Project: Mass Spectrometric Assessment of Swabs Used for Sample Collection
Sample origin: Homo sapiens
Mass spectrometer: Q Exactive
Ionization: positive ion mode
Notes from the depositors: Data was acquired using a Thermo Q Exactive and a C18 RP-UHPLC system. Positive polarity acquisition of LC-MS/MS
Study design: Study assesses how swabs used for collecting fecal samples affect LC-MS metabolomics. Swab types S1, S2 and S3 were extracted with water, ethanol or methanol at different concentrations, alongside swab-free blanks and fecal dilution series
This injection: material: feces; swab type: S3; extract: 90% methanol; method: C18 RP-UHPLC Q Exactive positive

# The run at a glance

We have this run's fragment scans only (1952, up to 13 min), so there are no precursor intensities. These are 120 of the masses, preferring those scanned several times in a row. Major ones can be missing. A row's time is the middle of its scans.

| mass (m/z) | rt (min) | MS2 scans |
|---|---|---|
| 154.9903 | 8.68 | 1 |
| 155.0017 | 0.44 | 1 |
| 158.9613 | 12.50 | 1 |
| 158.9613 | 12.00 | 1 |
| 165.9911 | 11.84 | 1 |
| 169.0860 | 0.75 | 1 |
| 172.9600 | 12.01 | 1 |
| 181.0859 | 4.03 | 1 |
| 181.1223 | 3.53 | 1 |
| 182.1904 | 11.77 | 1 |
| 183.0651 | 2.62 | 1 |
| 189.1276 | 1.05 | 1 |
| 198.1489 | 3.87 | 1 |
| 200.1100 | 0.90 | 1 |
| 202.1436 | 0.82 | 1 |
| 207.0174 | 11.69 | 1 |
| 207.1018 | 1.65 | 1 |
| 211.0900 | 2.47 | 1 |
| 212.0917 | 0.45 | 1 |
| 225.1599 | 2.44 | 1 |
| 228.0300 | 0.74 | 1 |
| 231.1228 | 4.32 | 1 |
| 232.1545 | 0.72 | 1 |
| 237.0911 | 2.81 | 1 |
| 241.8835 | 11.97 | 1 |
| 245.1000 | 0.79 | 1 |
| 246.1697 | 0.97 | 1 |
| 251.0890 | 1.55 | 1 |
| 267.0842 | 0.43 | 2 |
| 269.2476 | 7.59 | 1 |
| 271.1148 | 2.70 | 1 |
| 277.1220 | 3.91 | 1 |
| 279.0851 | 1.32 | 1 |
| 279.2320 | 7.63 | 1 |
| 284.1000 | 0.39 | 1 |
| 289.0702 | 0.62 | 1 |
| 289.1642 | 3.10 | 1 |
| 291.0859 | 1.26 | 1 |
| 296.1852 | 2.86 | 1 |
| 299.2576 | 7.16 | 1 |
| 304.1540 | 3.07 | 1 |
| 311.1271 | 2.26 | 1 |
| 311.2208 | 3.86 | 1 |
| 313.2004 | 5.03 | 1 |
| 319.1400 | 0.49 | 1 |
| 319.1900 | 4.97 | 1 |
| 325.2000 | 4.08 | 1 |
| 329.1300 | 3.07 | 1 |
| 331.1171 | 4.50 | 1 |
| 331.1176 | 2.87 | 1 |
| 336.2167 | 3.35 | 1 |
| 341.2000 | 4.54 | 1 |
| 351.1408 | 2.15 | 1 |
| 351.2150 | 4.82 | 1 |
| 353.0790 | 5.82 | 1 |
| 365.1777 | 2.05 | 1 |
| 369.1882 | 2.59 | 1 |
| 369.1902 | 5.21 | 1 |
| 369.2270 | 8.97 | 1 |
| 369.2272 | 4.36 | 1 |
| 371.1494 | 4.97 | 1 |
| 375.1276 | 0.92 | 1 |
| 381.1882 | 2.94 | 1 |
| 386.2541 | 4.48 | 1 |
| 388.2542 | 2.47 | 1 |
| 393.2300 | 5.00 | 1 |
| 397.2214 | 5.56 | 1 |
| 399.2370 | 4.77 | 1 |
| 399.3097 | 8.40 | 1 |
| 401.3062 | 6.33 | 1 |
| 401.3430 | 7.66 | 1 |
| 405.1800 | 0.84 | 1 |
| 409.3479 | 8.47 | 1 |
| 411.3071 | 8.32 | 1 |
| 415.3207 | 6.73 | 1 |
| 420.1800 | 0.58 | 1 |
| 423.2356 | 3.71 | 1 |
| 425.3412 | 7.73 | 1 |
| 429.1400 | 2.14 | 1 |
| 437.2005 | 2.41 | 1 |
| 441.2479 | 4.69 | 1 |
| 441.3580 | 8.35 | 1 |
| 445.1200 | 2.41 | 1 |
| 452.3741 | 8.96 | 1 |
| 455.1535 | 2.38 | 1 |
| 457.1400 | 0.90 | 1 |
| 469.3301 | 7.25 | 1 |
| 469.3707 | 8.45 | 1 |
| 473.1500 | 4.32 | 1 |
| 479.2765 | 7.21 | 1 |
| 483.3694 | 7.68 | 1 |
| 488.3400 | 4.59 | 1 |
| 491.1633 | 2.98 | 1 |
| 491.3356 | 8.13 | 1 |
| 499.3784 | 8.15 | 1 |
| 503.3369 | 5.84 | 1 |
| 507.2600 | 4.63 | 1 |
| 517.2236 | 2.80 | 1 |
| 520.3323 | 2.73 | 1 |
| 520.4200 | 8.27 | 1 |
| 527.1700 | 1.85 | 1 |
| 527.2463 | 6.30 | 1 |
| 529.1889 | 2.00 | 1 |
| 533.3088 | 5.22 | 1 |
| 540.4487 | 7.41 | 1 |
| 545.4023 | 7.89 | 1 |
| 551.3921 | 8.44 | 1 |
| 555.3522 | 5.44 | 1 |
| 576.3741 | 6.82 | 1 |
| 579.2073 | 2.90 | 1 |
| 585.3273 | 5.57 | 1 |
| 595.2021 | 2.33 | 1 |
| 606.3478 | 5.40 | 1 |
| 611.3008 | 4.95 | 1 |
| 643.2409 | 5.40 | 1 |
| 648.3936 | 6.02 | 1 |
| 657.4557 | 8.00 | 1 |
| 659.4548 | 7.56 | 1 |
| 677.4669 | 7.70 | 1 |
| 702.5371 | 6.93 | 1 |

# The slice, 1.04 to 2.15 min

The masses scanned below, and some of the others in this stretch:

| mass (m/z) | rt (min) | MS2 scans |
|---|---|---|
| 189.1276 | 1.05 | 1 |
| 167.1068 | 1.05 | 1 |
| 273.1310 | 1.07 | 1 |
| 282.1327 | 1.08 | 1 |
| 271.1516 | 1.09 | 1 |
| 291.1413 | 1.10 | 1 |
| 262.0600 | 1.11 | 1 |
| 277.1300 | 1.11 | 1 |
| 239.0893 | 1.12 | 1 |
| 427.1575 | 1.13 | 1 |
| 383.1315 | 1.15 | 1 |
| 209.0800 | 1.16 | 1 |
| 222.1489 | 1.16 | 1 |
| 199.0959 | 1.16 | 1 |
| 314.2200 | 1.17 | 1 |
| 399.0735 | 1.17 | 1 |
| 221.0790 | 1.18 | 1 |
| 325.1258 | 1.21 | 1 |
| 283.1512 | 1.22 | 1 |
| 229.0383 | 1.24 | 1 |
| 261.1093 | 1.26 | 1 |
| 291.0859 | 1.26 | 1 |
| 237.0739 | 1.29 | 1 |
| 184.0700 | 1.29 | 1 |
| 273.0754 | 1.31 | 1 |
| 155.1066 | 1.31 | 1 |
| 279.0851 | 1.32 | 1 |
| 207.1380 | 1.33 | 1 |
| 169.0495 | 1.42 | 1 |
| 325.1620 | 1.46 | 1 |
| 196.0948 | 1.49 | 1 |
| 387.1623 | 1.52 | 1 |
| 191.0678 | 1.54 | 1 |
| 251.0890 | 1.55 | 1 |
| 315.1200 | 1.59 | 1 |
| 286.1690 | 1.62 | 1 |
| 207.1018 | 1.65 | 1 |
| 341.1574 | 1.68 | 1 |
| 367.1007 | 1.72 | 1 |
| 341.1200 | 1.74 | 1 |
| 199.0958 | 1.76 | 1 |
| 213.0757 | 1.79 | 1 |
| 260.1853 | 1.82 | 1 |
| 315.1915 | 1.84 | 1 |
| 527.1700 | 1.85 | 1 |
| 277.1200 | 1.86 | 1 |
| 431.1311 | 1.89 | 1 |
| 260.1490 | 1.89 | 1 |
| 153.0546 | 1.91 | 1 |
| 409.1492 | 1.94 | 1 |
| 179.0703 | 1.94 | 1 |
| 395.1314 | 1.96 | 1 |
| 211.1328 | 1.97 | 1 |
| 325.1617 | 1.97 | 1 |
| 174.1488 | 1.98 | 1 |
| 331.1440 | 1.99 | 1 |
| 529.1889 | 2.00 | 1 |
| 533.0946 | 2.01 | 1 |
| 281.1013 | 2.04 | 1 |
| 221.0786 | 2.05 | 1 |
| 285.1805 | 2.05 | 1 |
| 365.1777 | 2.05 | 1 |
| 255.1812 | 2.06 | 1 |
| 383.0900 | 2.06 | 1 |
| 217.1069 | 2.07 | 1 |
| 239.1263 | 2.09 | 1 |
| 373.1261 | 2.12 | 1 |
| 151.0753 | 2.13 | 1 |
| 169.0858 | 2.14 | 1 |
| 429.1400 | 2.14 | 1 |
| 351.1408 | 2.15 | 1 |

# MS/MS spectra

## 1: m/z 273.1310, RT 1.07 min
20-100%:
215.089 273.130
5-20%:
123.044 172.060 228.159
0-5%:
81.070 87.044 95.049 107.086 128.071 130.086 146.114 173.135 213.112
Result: Ion C11H22NaO6+, likely [M+Na]+ of C11H22O6; structure open. Another ion of the same compound would help confirm this. Confidence 0.74.
Peaks: 273.130 C11H22NaO6+ precursor; 215.089 C8H16NaO5+ (loss of C3H6O); 213.112 C11H17O4+; 123.044 C7H7O2+; 107.086 C8H11+; 95.049 C6H7O+

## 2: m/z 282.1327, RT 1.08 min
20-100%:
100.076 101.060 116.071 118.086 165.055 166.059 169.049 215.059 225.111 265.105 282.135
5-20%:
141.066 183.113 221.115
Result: Ion formula probably C14H20NO5+. Confidence 0.64.
Peaks: 282.135 C14H20NO5+ precursor; 169.049 C8H9O4+; 165.055 C9H9O3+; 118.086 C5H12NO2+; 116.071 C5H10NO2+; 101.060 C5H9O2+; 100.076 C5H10NO+

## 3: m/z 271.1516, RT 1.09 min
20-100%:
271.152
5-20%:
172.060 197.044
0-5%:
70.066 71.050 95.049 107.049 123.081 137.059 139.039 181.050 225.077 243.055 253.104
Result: Fragments with one fitting formula: 71.050 C4H7O+, 70.066 C4H8N+. Often a marker: 70.066 (proline immonium); isomers are possible. Formula: undetermined. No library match.

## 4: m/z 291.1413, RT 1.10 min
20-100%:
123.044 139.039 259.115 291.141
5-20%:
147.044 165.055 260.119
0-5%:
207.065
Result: Neutral losses: CH4O to 259.115. Ranked ion formulas (unconfirmed): C11H24NaO7+ 0.54. Top candidate: [M+Na]+ of C11H24O7. Assuming C11H24NaO7+: assigned product ions: 259.115 C10H20NaO6+, 139.039 C7H7O3+, 123.044 C7H7O2+. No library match.

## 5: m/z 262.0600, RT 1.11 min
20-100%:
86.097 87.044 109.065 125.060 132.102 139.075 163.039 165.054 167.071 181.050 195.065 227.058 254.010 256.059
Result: Fragments with one fitting formula: 125.060 C7H9O2+, 109.065 C7H9O+, 87.044 C4H7O2+, 86.097 C5H12N+. Often a marker: 86.097 (leucine or isoleucine immonium); isomers are possible. Ranked ion formulas (unconfirmed): C6H18NO6P2+ 0.25. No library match.

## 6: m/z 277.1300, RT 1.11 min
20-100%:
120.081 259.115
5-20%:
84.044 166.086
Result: Fragments with one fitting formula: 120.081 C8H10N+, 84.044 C4H6NO+. Often a marker: 120.081 (phenylalanine immonium); isomers are possible. Formula: undetermined. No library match.

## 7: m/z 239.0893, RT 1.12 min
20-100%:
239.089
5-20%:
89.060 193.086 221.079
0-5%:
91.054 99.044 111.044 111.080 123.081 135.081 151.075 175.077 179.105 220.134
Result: Ion formula probably C10H16NaO5+. The call may need more than this one scan. Confidence 0.61.
Peaks: 239.089 C10H16NaO5+ precursor; 221.079 C10H14NaO4+ (loss of H2O); 151.075 C9H11O2+; 135.081 C9H11O+; 123.081 C8H11O+; 111.080 C7H11O+; 111.044 C6H7O2+; 99.044 C5H7O2+; 91.054 C7H7+; 89.060 C4H9O2+

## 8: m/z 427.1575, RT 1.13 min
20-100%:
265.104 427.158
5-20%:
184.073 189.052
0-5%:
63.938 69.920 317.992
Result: Neutral losses: C6H10O5 to 265.104. Ranked ion formulas (unconfirmed): C18H28NaO10+ 0.46. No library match.

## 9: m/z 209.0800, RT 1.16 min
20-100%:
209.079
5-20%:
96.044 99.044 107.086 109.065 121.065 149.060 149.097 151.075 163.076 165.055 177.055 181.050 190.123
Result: Neutral losses: CH4O to 177.055, CH2O2 to 163.076, C2H4O2 to 149.060. Ranked ion formulas (unconfirmed): C11H13O4+ 0.80. Assuming C11H13O4+: fragment formulas: 181.050 C9H9O4+, 177.055 C10H9O3+, 165.055 C9H9O3+, 163.076 C10H11O2+, 151.075 C9H11O2+, 149.060 C9H9O2+, 121.065 C8H9O+, 109.065 C7H9O+, 107.086 C8H11+, 99.044 C5H7O2+. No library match.

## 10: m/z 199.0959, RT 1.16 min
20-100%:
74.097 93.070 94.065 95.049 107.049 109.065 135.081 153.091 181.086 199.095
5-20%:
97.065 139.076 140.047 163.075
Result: Ion C10H15O4+, likely [M+H]+ of C10H14O4; structure open. A better scan would help confirm this. Confidence 0.78.
Peaks: 199.095 C10H15O4+ precursor; 181.086 C10H13O3+ (loss of H2O); 163.075 C10H11O2+ (loss of 2 H2O); 153.091 C9H13O2+ (loss of CH2O2); 140.047 C7H8O3+•; 139.076 C8H11O2+ (loss of C2H4O2); 135.081 C9H11O+ (loss of CH2O2 + H2O); 109.065 C7H9O+ (loss of C3H6O3); 107.049 C7H7O+ (loss of C3H8O3); 97.065 C6H9O+; 95.049 C6H7O+; 93.070 C7H9+

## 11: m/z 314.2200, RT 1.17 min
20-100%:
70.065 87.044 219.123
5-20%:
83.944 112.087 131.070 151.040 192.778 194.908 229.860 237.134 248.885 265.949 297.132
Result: Fragments with one fitting formula: 112.087 C5H10N3+, 87.044 C4H7O2+, 70.065 C4H8N+. Often a marker: 70.065 (proline immonium); isomers are possible. Formula: undetermined. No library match.

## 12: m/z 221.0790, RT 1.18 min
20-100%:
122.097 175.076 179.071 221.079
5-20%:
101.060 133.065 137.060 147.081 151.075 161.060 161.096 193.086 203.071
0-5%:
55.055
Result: Ion formula probably C10H14NaO4+. Another ion of the same compound would help confirm this. Confidence 0.76.
Peaks: 221.079 C10H14NaO4+ precursor; 179.071 C10H11O3+; 161.060 C10H9O2+; 151.075 C9H11O2+ (loss of CH3NaO2); 147.081 C10H11O+; 137.060 C8H9O2+ (loss of C2H5NaO2); 133.065 C9H9O+; 101.060 C5H9O2+; 55.055 C4H7+

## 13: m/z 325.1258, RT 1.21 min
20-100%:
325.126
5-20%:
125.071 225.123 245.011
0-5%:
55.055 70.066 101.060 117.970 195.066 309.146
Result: Fragments with one fitting formula: 125.071 C6H9N2O+, 101.060 C5H9O2+, 70.066 C4H8N+, 55.055 C4H7+. Often a marker: 70.066 (proline immonium); isomers are possible. Formula: undetermined. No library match.

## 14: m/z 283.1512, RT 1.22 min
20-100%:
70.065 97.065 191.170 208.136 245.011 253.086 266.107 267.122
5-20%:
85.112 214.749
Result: Fragments with one fitting formula: 97.065 C6H9O+, 70.065 C4H8N+. Often a marker: 70.065 (proline immonium); isomers are possible. Formula: undetermined. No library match.

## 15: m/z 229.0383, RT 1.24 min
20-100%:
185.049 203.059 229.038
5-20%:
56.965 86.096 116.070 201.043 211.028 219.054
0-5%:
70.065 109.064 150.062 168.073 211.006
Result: Reads as metal adduct ion. Confidence 0.72.

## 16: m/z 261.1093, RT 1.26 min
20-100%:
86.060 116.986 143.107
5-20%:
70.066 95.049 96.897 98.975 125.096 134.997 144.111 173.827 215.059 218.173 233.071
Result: Fragments with one fitting formula: 143.107 C8H15O2+, 95.049 C6H7O+, 86.060 C4H8NO+, 70.066 C4H8N+. Formula: undetermined. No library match.

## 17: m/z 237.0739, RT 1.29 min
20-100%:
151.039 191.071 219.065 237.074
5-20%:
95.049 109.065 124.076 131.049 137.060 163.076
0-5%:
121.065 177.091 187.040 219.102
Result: Fragments with one fitting formula: 121.065 C8H9O+, 109.065 C7H9O+, 95.049 C6H7O+. Formula: undetermined. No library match.

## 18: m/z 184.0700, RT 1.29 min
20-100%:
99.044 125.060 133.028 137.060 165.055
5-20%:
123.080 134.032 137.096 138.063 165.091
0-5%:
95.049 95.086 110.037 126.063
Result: Fragments with one fitting formula: 99.044 C5H7O2+. Formula: undetermined. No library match.

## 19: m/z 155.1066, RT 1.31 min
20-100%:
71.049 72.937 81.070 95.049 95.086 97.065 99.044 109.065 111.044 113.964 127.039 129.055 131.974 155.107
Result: Ion C9H15O2+, likely [M+H]+ of C9H14O2; structure open. Confidence 0.85.
Peaks: 155.107 C9H15O2+ precursor; 111.044 C6H7O2+ (loss of C3H8); 109.065 C7H9O+ (loss of C2H6O); 99.044 C5H7O2+ (loss of C4H8); 97.065 C6H9O+ (loss of C3H6O); 95.086 C7H11+ (loss of C2H4O2); 95.049 C6H7O+ (loss of C3H8O); 81.070 C6H9+ (loss of C3H6O2); 71.049 C4H7O+ (loss of C5H8O)

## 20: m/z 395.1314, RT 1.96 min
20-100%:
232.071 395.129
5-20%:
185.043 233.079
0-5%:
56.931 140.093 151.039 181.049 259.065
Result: Neutral losses: C6H10O5 to 233.079. Fragments with one fitting formula: 140.093 C5H10N5+. Formula: undetermined. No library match.

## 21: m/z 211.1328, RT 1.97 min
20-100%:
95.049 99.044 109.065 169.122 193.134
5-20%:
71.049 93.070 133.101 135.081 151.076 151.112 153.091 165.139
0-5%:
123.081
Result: Ion C12H19O3+, likely [M+H]+ of C12H18O3; structure open. Confidence 0.86.
Peaks: 169.122 C10H17O2+ (loss of C2H2O); 153.091 C9H13O2+ (loss of C3H6O); 151.112 C10H15O+ (loss of C2H4O2); 151.076 C9H11O2+ (loss of C3H8O); 135.081 C9H11O+ (loss of C3H8O2); 123.081 C8H11O+ (loss of C4H8O2); 109.065 C7H9O+; 99.044 C5H7O2+; 95.049 C6H7O+; 93.070 C7H9+; 71.049 C4H7O+

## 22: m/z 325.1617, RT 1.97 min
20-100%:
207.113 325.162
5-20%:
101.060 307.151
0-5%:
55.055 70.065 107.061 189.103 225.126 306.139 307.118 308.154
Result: Ion formula probably C15H26NaO6+. A better scan would help confirm this.

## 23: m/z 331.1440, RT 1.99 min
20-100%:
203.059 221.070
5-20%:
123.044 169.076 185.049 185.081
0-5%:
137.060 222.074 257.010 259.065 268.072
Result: Fragments with one fitting formula: 123.044 C7H7O2+. Ranked ion formulas (unconfirmed): C12H29O6P2+ 0.10. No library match.

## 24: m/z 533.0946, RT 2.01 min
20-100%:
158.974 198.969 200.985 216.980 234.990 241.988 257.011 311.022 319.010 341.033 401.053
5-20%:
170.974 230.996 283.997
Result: Neutral losses: C5H8O4 to 401.053. Formula: undetermined. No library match.

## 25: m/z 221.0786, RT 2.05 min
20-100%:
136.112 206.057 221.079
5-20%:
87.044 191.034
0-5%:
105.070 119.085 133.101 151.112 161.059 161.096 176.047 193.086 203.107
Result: Ion formula probably C10H14NaO4+. The call may need more than this one scan.

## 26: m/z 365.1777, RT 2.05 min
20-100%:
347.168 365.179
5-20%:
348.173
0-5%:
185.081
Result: Neutral losses: H2O to 347.168. Ranked ion formulas (unconfirmed): C20H29O4S+ 0.49. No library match.

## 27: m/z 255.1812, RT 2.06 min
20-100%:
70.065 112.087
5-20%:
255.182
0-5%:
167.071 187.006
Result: Ion formula probably C12H23N4O2+. Confidence 0.64.
Peaks: 255.182 C12H23N4O2+ precursor; 112.087 C5H10N3+; 70.065 C4H8N+

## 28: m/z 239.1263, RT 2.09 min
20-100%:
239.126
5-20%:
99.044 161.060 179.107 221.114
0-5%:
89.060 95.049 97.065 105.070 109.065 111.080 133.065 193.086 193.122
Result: Neutral losses: CH2O2 to 193.122, C2H6O to 193.086. Fragments with one fitting formula: 111.080 C7H11O+, 109.065 C7H9O+, 105.070 C8H9+, 99.044 C5H7O2+, 97.065 C6H9O+, 95.049 C6H7O+, 89.060 C4H9O2+. Often a marker: 89.060 (polyethylene glycol unit); isomers are possible. Formula: undetermined. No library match.

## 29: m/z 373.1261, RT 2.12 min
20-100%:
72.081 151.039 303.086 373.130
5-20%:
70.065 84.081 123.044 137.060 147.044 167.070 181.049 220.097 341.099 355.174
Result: Fragments with one fitting formula: 137.060 C8H9O2+, 123.044 C7H7O2+, 84.081 C5H10N+, 72.081 C4H10N+, 70.065 C4H8N+. Formula: undetermined. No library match.

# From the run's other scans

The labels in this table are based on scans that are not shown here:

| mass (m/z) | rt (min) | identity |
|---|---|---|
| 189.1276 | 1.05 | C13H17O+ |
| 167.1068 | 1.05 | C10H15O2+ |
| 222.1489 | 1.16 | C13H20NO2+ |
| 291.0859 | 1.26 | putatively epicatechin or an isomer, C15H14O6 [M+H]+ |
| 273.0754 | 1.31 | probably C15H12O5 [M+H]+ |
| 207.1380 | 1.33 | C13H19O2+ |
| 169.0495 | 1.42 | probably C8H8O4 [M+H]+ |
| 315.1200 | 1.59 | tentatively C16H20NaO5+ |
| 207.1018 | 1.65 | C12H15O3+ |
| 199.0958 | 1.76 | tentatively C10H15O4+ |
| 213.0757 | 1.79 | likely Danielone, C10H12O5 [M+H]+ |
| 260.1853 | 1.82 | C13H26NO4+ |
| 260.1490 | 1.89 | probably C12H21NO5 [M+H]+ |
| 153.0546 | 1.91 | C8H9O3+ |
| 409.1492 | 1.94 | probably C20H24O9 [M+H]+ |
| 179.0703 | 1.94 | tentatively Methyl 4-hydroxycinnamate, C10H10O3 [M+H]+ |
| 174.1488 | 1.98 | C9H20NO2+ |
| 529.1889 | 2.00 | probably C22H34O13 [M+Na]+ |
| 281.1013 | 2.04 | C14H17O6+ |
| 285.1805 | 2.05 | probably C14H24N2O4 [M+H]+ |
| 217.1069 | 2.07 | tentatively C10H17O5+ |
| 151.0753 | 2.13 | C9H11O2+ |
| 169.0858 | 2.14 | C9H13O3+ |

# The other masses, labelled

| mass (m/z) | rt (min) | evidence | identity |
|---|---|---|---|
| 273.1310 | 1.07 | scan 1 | probably C11H22O6 [M+Na]+ |
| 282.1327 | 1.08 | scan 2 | tentatively C14H20NO5+ |
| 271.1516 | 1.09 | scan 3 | unknown |
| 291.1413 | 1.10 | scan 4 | unknown |
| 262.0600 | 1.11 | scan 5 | unknown |
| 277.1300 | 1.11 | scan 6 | unknown |
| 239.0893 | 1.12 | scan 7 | tentatively C10H16NaO5+ |
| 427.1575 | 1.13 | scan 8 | unknown |
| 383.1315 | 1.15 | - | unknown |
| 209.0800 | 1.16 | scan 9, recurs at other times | unknown (perhaps background, or a peak's tail) |
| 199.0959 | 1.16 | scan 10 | probably C10H14O4 [M+H]+ |
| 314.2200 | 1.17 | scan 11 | unknown |
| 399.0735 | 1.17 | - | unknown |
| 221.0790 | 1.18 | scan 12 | tentatively C10H14NaO4+ |
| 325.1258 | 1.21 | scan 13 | unknown |
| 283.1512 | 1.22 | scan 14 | unknown |
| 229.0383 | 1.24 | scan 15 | probably a metal adduct ion |
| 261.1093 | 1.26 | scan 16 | unknown |
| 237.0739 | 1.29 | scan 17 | unknown |
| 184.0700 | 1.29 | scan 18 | unknown |
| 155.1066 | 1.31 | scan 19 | probably C9H14O2 [M+H]+ |
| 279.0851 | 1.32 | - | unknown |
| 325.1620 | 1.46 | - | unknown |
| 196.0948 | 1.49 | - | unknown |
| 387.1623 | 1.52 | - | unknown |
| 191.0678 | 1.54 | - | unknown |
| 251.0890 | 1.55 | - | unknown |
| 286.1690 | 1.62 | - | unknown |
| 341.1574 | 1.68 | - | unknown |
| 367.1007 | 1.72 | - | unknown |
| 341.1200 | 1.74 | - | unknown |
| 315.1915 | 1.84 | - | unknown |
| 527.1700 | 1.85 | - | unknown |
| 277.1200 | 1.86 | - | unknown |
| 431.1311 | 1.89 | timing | probably [M+Na]+ of the molecule that gives 409.1492 (C20H24O9) |
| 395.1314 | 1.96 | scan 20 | unknown |
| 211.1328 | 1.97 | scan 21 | probably C12H18O3 [M+H]+ |
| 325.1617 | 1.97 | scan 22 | tentatively C15H26NaO6+ |
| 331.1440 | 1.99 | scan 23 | unknown |
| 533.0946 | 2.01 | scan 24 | unknown |
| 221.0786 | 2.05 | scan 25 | tentatively C10H14NaO4+ |
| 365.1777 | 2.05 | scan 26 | unknown |
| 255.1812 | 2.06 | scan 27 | tentatively C12H23N4O2+ |
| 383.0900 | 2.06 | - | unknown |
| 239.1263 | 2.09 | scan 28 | unknown |
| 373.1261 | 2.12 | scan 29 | unknown |
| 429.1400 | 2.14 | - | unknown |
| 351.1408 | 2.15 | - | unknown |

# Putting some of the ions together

- At 1.94 min, 2 masses probably come from one molecule, C20H24O9: 409.1492 [M+H]+ and 431.1311 [M+Na]+.